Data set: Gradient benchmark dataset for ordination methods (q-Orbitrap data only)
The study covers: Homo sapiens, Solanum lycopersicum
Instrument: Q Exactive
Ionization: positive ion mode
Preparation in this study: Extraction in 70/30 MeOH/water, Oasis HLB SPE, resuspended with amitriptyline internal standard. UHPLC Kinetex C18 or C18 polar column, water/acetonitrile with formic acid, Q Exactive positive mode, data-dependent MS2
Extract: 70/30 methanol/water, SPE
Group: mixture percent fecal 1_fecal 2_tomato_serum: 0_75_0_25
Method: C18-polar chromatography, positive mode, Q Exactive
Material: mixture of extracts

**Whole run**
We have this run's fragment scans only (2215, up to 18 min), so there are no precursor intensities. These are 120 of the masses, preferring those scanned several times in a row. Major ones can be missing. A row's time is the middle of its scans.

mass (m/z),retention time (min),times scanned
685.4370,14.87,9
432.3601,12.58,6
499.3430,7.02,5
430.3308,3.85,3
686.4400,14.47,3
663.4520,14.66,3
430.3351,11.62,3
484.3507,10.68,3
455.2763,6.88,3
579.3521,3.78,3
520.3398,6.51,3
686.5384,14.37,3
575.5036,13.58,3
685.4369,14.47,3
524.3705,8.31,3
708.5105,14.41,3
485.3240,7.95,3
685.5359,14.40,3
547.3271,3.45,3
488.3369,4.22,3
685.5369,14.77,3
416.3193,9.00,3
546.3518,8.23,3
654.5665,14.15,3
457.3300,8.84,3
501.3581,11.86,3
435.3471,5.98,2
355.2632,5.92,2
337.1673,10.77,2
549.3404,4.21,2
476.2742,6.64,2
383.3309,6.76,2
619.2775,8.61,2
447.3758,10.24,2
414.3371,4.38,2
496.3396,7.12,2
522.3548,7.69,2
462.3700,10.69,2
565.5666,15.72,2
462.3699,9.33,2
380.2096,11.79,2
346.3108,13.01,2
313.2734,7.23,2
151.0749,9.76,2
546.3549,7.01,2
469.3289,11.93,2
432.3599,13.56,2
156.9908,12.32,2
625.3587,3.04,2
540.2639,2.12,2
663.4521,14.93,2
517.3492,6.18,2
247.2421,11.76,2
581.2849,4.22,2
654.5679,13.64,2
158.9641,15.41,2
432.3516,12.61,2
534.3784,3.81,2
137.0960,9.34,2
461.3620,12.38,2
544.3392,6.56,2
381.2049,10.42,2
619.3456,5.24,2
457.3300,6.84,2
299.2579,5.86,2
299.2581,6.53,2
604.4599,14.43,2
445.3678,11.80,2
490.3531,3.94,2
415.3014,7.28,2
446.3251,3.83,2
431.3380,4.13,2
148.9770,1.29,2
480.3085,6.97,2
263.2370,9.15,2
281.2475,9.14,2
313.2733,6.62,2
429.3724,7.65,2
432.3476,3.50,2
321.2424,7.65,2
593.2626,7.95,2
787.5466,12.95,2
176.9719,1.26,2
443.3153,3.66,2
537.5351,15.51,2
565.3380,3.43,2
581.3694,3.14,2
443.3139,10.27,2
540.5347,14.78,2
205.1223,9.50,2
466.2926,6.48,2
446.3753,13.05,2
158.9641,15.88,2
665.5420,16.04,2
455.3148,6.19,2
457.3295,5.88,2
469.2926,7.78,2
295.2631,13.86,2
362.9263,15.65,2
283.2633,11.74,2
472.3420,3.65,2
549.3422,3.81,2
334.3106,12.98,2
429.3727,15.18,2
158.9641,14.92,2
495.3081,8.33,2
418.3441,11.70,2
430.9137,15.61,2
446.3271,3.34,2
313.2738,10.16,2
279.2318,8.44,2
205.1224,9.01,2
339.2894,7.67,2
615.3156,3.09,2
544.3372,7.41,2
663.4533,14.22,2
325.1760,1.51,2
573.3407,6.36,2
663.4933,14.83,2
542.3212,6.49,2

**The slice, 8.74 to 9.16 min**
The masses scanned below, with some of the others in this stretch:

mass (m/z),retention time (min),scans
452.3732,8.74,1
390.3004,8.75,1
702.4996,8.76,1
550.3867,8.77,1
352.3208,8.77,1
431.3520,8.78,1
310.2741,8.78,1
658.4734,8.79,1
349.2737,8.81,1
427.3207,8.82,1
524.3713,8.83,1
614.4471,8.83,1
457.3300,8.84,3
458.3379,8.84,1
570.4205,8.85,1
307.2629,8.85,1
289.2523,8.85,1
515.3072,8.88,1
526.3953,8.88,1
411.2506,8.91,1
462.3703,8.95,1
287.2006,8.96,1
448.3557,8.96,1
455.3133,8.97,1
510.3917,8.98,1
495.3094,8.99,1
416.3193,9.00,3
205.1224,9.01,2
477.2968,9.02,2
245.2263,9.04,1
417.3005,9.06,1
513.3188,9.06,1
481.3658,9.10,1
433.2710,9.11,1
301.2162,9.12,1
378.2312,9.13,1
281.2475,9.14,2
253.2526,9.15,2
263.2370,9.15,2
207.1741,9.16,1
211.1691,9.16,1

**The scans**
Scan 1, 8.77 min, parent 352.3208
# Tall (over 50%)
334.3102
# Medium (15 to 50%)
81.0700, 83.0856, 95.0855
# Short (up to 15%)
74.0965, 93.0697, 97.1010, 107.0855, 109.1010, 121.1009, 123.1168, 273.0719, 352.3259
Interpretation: Ion formula probably C22H42NO2+. This spectrum alone may not be enough to confirm it. Estimated probability 0.65.
Fragment ions: m/z 81.0700 C6H9+; m/z 83.0856 C6H11+; m/z 93.0697 C7H9+; m/z 95.0855 C7H11+; m/z 97.1010 C7H13+; m/z 107.0855 C8H11+; m/z 109.1010 C8H13+; m/z 121.1009 C9H13+; m/z 123.1168 C9H15+; m/z 334.3102 C22H40NO+ loss of H2O

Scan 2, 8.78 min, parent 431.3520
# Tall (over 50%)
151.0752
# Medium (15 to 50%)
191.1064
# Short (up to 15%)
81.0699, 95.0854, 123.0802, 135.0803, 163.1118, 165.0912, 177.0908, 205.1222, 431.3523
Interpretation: Ion formula C28H47O3+; adduct and structure open. Estimated probability 1.00. Class: Prenol lipids.
Fragment ions: m/z 95.0854 C7H11+; m/z 123.0802 C8H11O+; m/z 151.0752 C9H11O2+; m/z 177.0908 C11H13O2+; m/z 191.1064 C12H15O2+; m/z 205.1222 C13H17O2+; m/z 431.3523 precursor

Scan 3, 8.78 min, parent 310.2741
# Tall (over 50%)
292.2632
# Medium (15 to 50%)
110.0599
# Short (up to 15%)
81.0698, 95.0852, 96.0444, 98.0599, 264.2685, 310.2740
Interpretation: Ion formula C19H36NO2+; adduct and structure open. Estimated probability 1.00.
Fragment ions: m/z 96.0444 C5H6NO+; m/z 110.0599 C6H8NO+; m/z 264.2685 C18H34N+ loss of CH2O2; m/z 292.2632 C19H34NO+ loss of H2O; m/z 310.2740 precursor

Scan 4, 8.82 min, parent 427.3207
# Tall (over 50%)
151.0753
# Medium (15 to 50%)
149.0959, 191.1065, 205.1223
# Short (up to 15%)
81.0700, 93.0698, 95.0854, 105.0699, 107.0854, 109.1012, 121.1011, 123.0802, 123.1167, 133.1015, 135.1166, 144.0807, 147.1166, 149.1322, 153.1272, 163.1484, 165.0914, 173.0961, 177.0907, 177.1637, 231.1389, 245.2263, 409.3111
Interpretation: Ion formula C28H43O3+; adduct and structure open. Estimated probability 1.00. Class: Prenol lipids.
Fragment ions: m/z 81.0700 C6H9+; m/z 93.0698 C7H9+; m/z 95.0854 C7H11+; m/z 107.0854 C8H11+; m/z 109.1012 C8H13+; m/z 121.1011 C9H13+; m/z 123.0802 C8H11O+; m/z 135.1166 C10H15+; m/z 149.0959 C10H13O+; m/z 151.0753 C9H11O2+; m/z 165.0914 C10H13O2+; m/z 177.0907 C11H13O2+; m/z 177.1637 C13H21+; m/z 191.1065 C12H15O2+; m/z 205.1223 C13H17O2+

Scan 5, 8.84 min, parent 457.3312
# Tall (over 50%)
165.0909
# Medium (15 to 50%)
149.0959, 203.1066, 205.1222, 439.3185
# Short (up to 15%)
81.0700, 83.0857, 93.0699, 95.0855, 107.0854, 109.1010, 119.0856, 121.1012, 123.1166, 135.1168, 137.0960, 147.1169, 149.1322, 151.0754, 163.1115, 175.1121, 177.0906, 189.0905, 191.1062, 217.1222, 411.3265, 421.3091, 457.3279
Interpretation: Ion formula C29H45O4+; adduct and structure open. Estimated probability 1.00. Class: Prenol lipids.
Fragment ions: m/z 81.0700 C6H9+; m/z 93.0699 C7H9+; m/z 95.0855 C7H11+; m/z 107.0854 C8H11+; m/z 109.1010 C8H13+; m/z 121.1012 C9H13+; m/z 135.1168 C10H15+; m/z 137.0960 C9H13O+; m/z 147.1169 C11H15+; m/z 149.0959 C10H13O+; m/z 151.0754 C9H11O2+; m/z 165.0909 C10H13O2+; m/z 177.0906 C11H13O2+; m/z 189.0905 C12H13O2+; m/z 191.1062 C12H15O2+; m/z 203.1066 C13H15O2+; m/z 205.1222 C13H17O2+; m/z 217.1222 C14H17O2+; m/z 411.3265 C28H43O2+ loss of CH2O2; m/z 421.3091 C29H41O2+ loss of 2 H2O; m/z 457.3279 precursor

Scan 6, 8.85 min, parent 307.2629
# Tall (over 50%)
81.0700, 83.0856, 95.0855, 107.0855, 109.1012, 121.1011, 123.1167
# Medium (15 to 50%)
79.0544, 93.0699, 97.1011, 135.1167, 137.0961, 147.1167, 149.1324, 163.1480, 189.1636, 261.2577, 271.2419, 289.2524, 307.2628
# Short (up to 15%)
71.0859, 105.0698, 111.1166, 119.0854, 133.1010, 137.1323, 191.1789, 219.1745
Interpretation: Ion formula C20H35O2+; adduct and structure open. Estimated probability 1.00.
Fragment ions: m/z 71.0859 C5H11+; m/z 79.0544 C6H7+; m/z 81.0700 C6H9+; m/z 83.0856 C6H11+; m/z 93.0699 C7H9+; m/z 95.0855 C7H11+; m/z 97.1011 C7H13+; m/z 105.0698 C8H9+; m/z 107.0855 C8H11+; m/z 109.1012 C8H13+ loss of C12H22O2; m/z 111.1166 C8H15+ loss of C12H20O2; m/z 119.0854 C9H11+ loss of C11H24O2; m/z 121.1011 C9H13+ loss of C11H22O2; m/z 123.1167 C9H15+ loss of C11H20O2; m/z 133.1010 C10H13+ loss of C10H22O2; m/z 135.1167 C10H15+ loss of C10H20O2; m/z 137.0961 C9H13O+ loss of C11H22O; m/z 137.1323 C10H17+ loss of C10H18O2; m/z 147.1167 C11H15+ loss of C9H20O2; m/z 149.1324 C11H17+ loss of C9H18O2; m/z 163.1480 C12H19+ loss of C8H16O2; m/z 189.1636 C14H21+ loss of C6H14O2; m/z 191.1789 C14H23+ loss of C6H12O2; m/z 219.1745 C15H23O+ loss of C5H12O; m/z 261.2577 C19H33+ loss of CH2O2; m/z 271.2419 C20H31+ loss of 2 H2O; m/z 289.2524 C20H33O+ loss of H2O; m/z 307.2628 precursor

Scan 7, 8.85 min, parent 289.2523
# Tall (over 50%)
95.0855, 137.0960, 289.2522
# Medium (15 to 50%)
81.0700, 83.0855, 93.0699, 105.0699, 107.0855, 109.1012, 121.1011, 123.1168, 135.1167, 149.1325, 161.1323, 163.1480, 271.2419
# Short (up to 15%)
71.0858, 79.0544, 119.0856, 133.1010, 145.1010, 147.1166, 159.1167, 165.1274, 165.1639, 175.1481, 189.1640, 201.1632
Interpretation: Ion formula C20H33O+; adduct and structure open. Estimated probability 1.00.
Fragment ions: m/z 71.0858 C5H11+; m/z 79.0544 C6H7+; m/z 81.0700 C6H9+; m/z 83.0855 C6H11+; m/z 93.0699 C7H9+ loss of C13H24O; m/z 95.0855 C7H11+ loss of C13H22O; m/z 105.0699 C8H9+ loss of C12H24O; m/z 107.0855 C8H11+ loss of C12H22O; m/z 109.1012 C8H13+ loss of C12H20O; m/z 119.0856 C9H11+ loss of C11H22O; m/z 121.1011 C9H13+ loss of C11H20O; m/z 123.1168 C9H15+ loss of C11H18O; m/z 133.1010 C10H13+ loss of C10H20O; m/z 135.1167 C10H15+ loss of C10H18O; m/z 137.0960 C9H13O+ loss of C11H20; m/z 145.1010 C11H13+ loss of C9H20O; m/z 147.1166 C11H15+ loss of C9H18O; m/z 149.1325 C11H17+ loss of C9H16O; m/z 159.1167 C12H15+ loss of C8H18O; m/z 161.1323 C12H17+ loss of C8H16O; m/z 163.1480 C12H19+ loss of C8H14O; m/z 165.1274 C11H17O+ loss of C9H16; m/z 165.1639 C12H21+ loss of C8H12O; m/z 175.1481 C13H19+ loss of C7H14O; m/z 189.1640 C14H21+ loss of C6H12O; m/z 201.1632 C15H21+ loss of C5H12O; m/z 271.2419 C20H31+ loss of H2O; m/z 289.2522 precursor

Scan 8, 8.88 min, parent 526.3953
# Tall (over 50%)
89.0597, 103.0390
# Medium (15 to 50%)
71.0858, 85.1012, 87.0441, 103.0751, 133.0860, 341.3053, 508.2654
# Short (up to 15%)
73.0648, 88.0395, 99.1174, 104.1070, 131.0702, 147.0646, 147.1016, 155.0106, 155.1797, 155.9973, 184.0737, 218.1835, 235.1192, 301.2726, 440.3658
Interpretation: C26H56NO9+; most likely C26H52O9 as [M+NH4]+. No structure assigned. Estimated probability 0.93. Class: Carboxylic acids and derivatives.
Structure candidates for C26H52O9 [M+NH4]+, most likely first: CCCCCCCCCCCCOCCOCCOCCOCCOCCOCCOCC(=O)O (24%); other (76%)
Fragment ions: m/z 71.0858 C5H11+; m/z 73.0648 C4H9O+; m/z 85.1012 C6H13+; m/z 87.0441 C4H7O2+; m/z 89.0597 C4H9O2+; m/z 99.1174 C7H15+; m/z 103.0390 C4H7O3+; m/z 103.0751 C5H11O2+; m/z 131.0702 C6H11O3+; m/z 133.0860 C6H13O3+; m/z 147.0646 C6H11O4+; m/z 147.1016 C7H15O3+; m/z 155.1797 C11H23+; m/z 301.2726 C18H37O3+

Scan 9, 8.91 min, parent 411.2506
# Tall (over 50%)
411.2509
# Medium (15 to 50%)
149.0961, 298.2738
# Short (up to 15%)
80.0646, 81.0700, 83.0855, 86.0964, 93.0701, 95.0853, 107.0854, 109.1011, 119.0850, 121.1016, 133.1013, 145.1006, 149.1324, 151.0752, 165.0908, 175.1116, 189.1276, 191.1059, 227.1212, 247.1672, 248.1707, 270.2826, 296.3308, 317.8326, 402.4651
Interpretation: Low-mass fragments fit 149.1324 C11H17+, 149.0961 C10H13O+, 145.1006 C11H13+, 133.1013 C10H13+, 121.1016 C9H13+, 119.0850 C9H11+, 109.1011 C8H13+, 107.0854 C8H11+, 95.0853 C7H11+, 93.0701 C7H9+, 86.0964 C5H12N+, 83.0855 C6H11+, 81.0700 C6H9+. No confident formula. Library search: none.

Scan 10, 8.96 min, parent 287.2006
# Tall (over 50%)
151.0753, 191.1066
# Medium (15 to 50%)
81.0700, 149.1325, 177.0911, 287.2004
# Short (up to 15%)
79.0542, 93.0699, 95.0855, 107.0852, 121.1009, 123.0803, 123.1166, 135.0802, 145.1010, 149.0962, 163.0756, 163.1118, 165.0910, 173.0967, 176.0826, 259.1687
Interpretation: Ion formula C19H27O2+; adduct and structure open. Estimated probability 0.99.
Fragment ions: m/z 81.0700 C6H9+; m/z 93.0699 C7H9+ loss of C12H18O2; m/z 95.0855 C7H11+ loss of C12H16O2; m/z 107.0852 C8H11+ loss of C11H16O2; m/z 123.0803 C8H11O+ loss of C11H16O; m/z 123.1166 C9H15+ loss of C10H12O2; m/z 135.0802 C9H11O+ loss of C10H16O; m/z 149.1325 C11H17+ loss of C8H10O2; m/z 151.0753 C9H11O2+ loss of C10H16; m/z 163.1118 C11H15O+ loss of C8H12O; m/z 173.0967 C12H13O+ loss of C7H14O; m/z 177.0911 C11H13O2+ loss of C8H14; m/z 191.1066 C12H15O2+ loss of C7H12; m/z 259.1687 C17H23O2+ loss of C2H4; m/z 287.2004 precursor

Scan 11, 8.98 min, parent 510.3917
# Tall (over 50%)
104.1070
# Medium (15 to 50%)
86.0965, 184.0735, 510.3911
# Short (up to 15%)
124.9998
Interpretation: Lipid LPC O-18:0 (C26H56NO6P, [M+H]+), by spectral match. Belongs to ether lysophosphatidylcholine.
Fragment ions: m/z 86.0965 C5H12N+; m/z 104.1070 C5H14NO+; m/z 124.9998 C2H6O4P+; m/z 184.0735 C5H15NO4P+; m/z 510.3911 precursor

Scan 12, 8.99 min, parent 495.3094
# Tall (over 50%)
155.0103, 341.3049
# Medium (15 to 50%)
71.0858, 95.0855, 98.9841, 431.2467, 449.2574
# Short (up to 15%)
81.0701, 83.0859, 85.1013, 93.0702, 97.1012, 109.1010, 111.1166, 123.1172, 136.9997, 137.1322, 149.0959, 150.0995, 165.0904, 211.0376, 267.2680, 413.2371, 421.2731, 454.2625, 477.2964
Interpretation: Ion formula C24H48O8P+; adduct and structure open. Estimated probability 0.93. Class: Glycerophospholipids.
Fragment ions: m/z 71.0858 C5H11+; m/z 81.0701 C6H9+; m/z 83.0859 C6H11+; m/z 85.1013 C6H13+; m/z 95.0855 C7H11+; m/z 97.1012 C7H13+; m/z 98.9841 H4O4P+; m/z 109.1010 C8H13+; m/z 136.9997 C3H6O4P+; m/z 149.0959 C10H13O+; m/z 155.0103 C3H8O5P+; m/z 341.3049 C21H41O3+ loss of C3H7O5P; m/z 477.2964 C24H46O7P+ loss of H2O

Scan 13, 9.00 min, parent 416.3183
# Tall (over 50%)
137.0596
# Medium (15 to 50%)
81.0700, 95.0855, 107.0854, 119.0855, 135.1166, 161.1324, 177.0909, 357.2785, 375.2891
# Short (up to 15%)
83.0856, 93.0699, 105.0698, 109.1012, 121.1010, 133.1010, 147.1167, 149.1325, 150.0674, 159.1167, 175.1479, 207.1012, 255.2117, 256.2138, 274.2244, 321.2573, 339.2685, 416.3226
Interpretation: Low-mass fragments fit 161.1324 C12H17+, 159.1167 C12H15+, 149.1325 C11H17+, 147.1167 C11H15+, 135.1166 C10H15+, 133.1010 C10H13+, 121.1010 C9H13+, 119.0855 C9H11+, 109.1012 C8H13+, 107.0854 C8H11+, 105.0698 C8H9+, 95.0855 C7H11+, 93.0699 C7H9+, 83.0856 C6H11+, 81.0700 C6H9+. No confident formula. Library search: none.

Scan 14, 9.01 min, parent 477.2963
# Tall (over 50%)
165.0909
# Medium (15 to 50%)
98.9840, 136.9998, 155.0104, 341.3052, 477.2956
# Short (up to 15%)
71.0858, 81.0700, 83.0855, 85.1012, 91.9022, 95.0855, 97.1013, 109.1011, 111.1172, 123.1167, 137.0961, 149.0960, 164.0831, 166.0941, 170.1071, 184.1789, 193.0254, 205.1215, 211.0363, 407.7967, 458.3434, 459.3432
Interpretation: Likely the lipid LPG 18:0 (C24H49O9P, [M+H-2H2O]+). Estimated probability 0.80.
Fragment ions: m/z 71.0858 C5H11+; m/z 81.0700 C6H9+; m/z 83.0855 C6H11+; m/z 85.1012 C6H13+; m/z 95.0855 C7H11+; m/z 98.9840 H4O4P+; m/z 109.1011 C8H13+; m/z 123.1167 C9H15+; m/z 136.9998 C3H6O4P+; m/z 137.0961 C9H13O+; m/z 149.0960 C10H13O+; m/z 155.0104 C3H8O5P+; m/z 165.0909 C10H13O2+; m/z 193.0254 C6H10O5P+; m/z 211.0363 C6H12O6P+; m/z 341.3052 C21H41O3+ loss of C3H5O4P; m/z 477.2956 precursor

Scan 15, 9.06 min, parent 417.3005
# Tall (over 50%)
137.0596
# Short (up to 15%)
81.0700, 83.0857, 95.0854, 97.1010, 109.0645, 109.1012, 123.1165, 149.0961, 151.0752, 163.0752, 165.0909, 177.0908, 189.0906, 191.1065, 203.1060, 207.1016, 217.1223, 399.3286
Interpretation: Ion formula probably C26H41O4+. Estimated probability 0.76.
Fragment ions: m/z 81.0700 C6H9+; m/z 83.0857 C6H11+; m/z 95.0854 C7H11+; m/z 137.0596 C8H9O2+; m/z 163.0752 C10H11O2+; m/z 165.0909 C10H13O2+; m/z 177.0908 C11H13O2+; m/z 191.1065 C12H15O2+; m/z 203.1060 C13H15O2+; m/z 207.1016 C12H15O3+

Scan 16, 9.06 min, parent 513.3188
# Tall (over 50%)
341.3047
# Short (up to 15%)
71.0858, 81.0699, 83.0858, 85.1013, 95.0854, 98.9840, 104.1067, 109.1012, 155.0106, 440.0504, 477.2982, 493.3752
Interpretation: Comes out with scan 14, and together they fit one molecule, C24H49O9P, as [M+H-2H2O]+ there and [M+H]+ here. Lipid LPG 18:0 (C24H49O9P, [M+H]+); chains and positions are not fixed. Estimated probability 0.91.
Fragment ions: m/z 71.0858 C5H11+; m/z 81.0699 C6H9+; m/z 83.0858 C6H11+; m/z 85.1013 C6H13+; m/z 95.0854 C7H11+; m/z 98.9840 H4O4P+; m/z 109.1012 C8H13+; m/z 155.0106 C3H8O5P+; m/z 341.3047 C21H41O3+ loss of C3H9O6P; m/z 477.2982 C24H46O7P+ loss of 2 H2O

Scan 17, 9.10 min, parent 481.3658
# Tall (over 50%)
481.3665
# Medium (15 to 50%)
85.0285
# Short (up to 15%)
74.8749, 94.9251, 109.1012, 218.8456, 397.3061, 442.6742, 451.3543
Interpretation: Precursor loses CH2O to 451.3543. Formula candidates: C25H54O6P+, score 0.50. The first would be C25H53O6P as [M+H]+. If C25H54O6P+: fragment formulas: 451.3543 C24H52O5P+, 397.3061 C20H46O5P+, 109.1012 C8H13+, 85.0285 C4H5O2+. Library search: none.

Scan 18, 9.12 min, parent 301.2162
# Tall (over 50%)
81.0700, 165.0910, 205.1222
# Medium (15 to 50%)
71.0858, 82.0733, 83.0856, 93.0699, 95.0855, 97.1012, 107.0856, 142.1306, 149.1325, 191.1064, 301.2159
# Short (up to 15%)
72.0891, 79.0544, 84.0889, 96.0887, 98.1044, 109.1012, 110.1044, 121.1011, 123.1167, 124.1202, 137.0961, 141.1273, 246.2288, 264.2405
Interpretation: Ion formula C20H29O2+; adduct and structure open. Estimated probability 0.98.
Fragment ions: m/z 71.0858 C5H11+; m/z 79.0544 C6H7+; m/z 81.0700 C6H9+; m/z 83.0856 C6H11+; m/z 93.0699 C7H9+; m/z 95.0855 C7H11+; m/z 97.1012 C7H13+; m/z 107.0856 C8H11+ loss of C12H18O2; m/z 109.1012 C8H13+ loss of C12H16O2; m/z 121.1011 C9H13+ loss of C11H16O2; m/z 123.1167 C9H15+ loss of C11H14O2; m/z 137.0961 C9H13O+ loss of C11H16O; m/z 141.1273 C9H17O+ loss of C11H12O; m/z 149.1325 C11H17+ loss of C9H12O2; m/z 165.0910 C10H13O2+ loss of C10H16; m/z 191.1064 C12H15O2+ loss of C8H14; m/z 205.1222 C13H17O2+ loss of C7H12; m/z 301.2159 precursor

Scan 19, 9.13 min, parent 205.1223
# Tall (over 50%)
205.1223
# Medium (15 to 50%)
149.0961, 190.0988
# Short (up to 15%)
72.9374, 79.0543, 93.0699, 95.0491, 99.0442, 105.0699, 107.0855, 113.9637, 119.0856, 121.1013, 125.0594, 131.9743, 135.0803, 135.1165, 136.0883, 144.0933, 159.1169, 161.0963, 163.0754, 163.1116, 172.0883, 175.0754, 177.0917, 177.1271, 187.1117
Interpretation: Ion formula C13H17O2+; adduct and structure open. Estimated probability 1.00.
Fragment ions: m/z 79.0543 C6H7+ loss of C7H10O2; m/z 93.0699 C7H9+ loss of C6H8O2; m/z 95.0491 C6H7O+ loss of C7H10O; m/z 99.0442 C5H7O2+ loss of C8H10; m/z 105.0699 C8H9+ loss of C5H8O2; m/z 107.0855 C8H11+ loss of C5H6O2; m/z 119.0856 C9H11+ loss of C4H6O2; m/z 121.1013 C9H13+ loss of C4H4O2; m/z 125.0594 C7H9O2+ loss of C6H8; m/z 135.0803 C9H11O+ loss of C4H6O; m/z 135.1165 C10H15+ loss of C3H2O2; m/z 149.0961 C10H13O+ loss of C3H4O; m/z 159.1169 C12H15+ loss of CH2O2; m/z 161.0963 C11H13O+ loss of C2H4O; m/z 163.0754 C10H11O2+ loss of C3H6; m/z 163.1116 C11H15O+ loss of C2H2O; m/z 172.0883 C12H12O+•; m/z 175.0754 C11H11O2+ loss of C2H6; m/z 177.0917 C11H13O2+ loss of C2H4; m/z 177.1271 C12H17O+ loss of CO; m/z 187.1117 C13H15O+ loss of H2O; m/z 190.0988 C12H14O2+•; m/z 205.1223 precursor

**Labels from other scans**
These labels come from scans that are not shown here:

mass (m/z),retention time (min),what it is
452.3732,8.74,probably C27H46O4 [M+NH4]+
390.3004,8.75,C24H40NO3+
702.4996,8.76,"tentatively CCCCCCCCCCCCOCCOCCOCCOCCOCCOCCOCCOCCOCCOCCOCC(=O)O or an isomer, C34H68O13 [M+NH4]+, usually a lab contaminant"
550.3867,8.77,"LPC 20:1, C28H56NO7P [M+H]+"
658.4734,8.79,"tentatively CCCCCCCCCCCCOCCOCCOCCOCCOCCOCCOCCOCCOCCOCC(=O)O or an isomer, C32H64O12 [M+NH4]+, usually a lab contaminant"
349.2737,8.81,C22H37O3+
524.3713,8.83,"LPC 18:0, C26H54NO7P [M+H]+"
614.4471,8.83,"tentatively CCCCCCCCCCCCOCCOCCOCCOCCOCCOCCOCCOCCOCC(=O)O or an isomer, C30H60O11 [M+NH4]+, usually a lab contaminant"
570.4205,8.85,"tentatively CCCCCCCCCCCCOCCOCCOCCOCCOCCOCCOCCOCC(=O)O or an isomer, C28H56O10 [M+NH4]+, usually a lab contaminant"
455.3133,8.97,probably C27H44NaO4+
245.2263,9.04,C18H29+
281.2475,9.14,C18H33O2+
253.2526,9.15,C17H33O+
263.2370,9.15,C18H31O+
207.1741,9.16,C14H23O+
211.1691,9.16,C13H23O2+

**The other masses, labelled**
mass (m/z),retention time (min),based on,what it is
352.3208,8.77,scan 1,tentatively C22H42NO2+
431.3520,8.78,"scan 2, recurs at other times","C28H47O3+ (perhaps background, or a peak's tail)"
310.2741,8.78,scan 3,C19H36NO2+
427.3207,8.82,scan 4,C28H43O3+
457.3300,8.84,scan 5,C29H45O4+
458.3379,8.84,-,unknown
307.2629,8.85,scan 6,C20H35O2+
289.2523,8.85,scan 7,C20H33O+
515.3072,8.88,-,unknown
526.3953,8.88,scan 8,"probably C26H52O9 [M+NH4]+, in a PEG-type series, so probably a contaminant"
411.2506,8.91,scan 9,unknown
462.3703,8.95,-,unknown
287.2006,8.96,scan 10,C19H27O2+
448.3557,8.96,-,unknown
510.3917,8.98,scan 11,"putatively LPC O-18:0, C26H56NO6P [M+H]+"
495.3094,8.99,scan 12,C24H48O8P+
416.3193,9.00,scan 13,unknown
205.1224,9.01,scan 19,C13H17O2+
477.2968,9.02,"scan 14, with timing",probably [M+H-2H2O]+ of the molecule that gives 513.3188 (LPG 18:0)
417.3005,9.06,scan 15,tentatively C26H41O4+
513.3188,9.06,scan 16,"LPG 18:0, C24H49O9P [M+H]+"
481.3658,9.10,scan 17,unknown
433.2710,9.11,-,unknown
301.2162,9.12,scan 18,C20H29O2+
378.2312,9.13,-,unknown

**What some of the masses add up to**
- At 9.06 min, 2 masses probably come from one molecule, LPG 18:0 (C24H49O9P): 513.3188 [M+H]+ and 477.2968 [M+H-2H2O]+.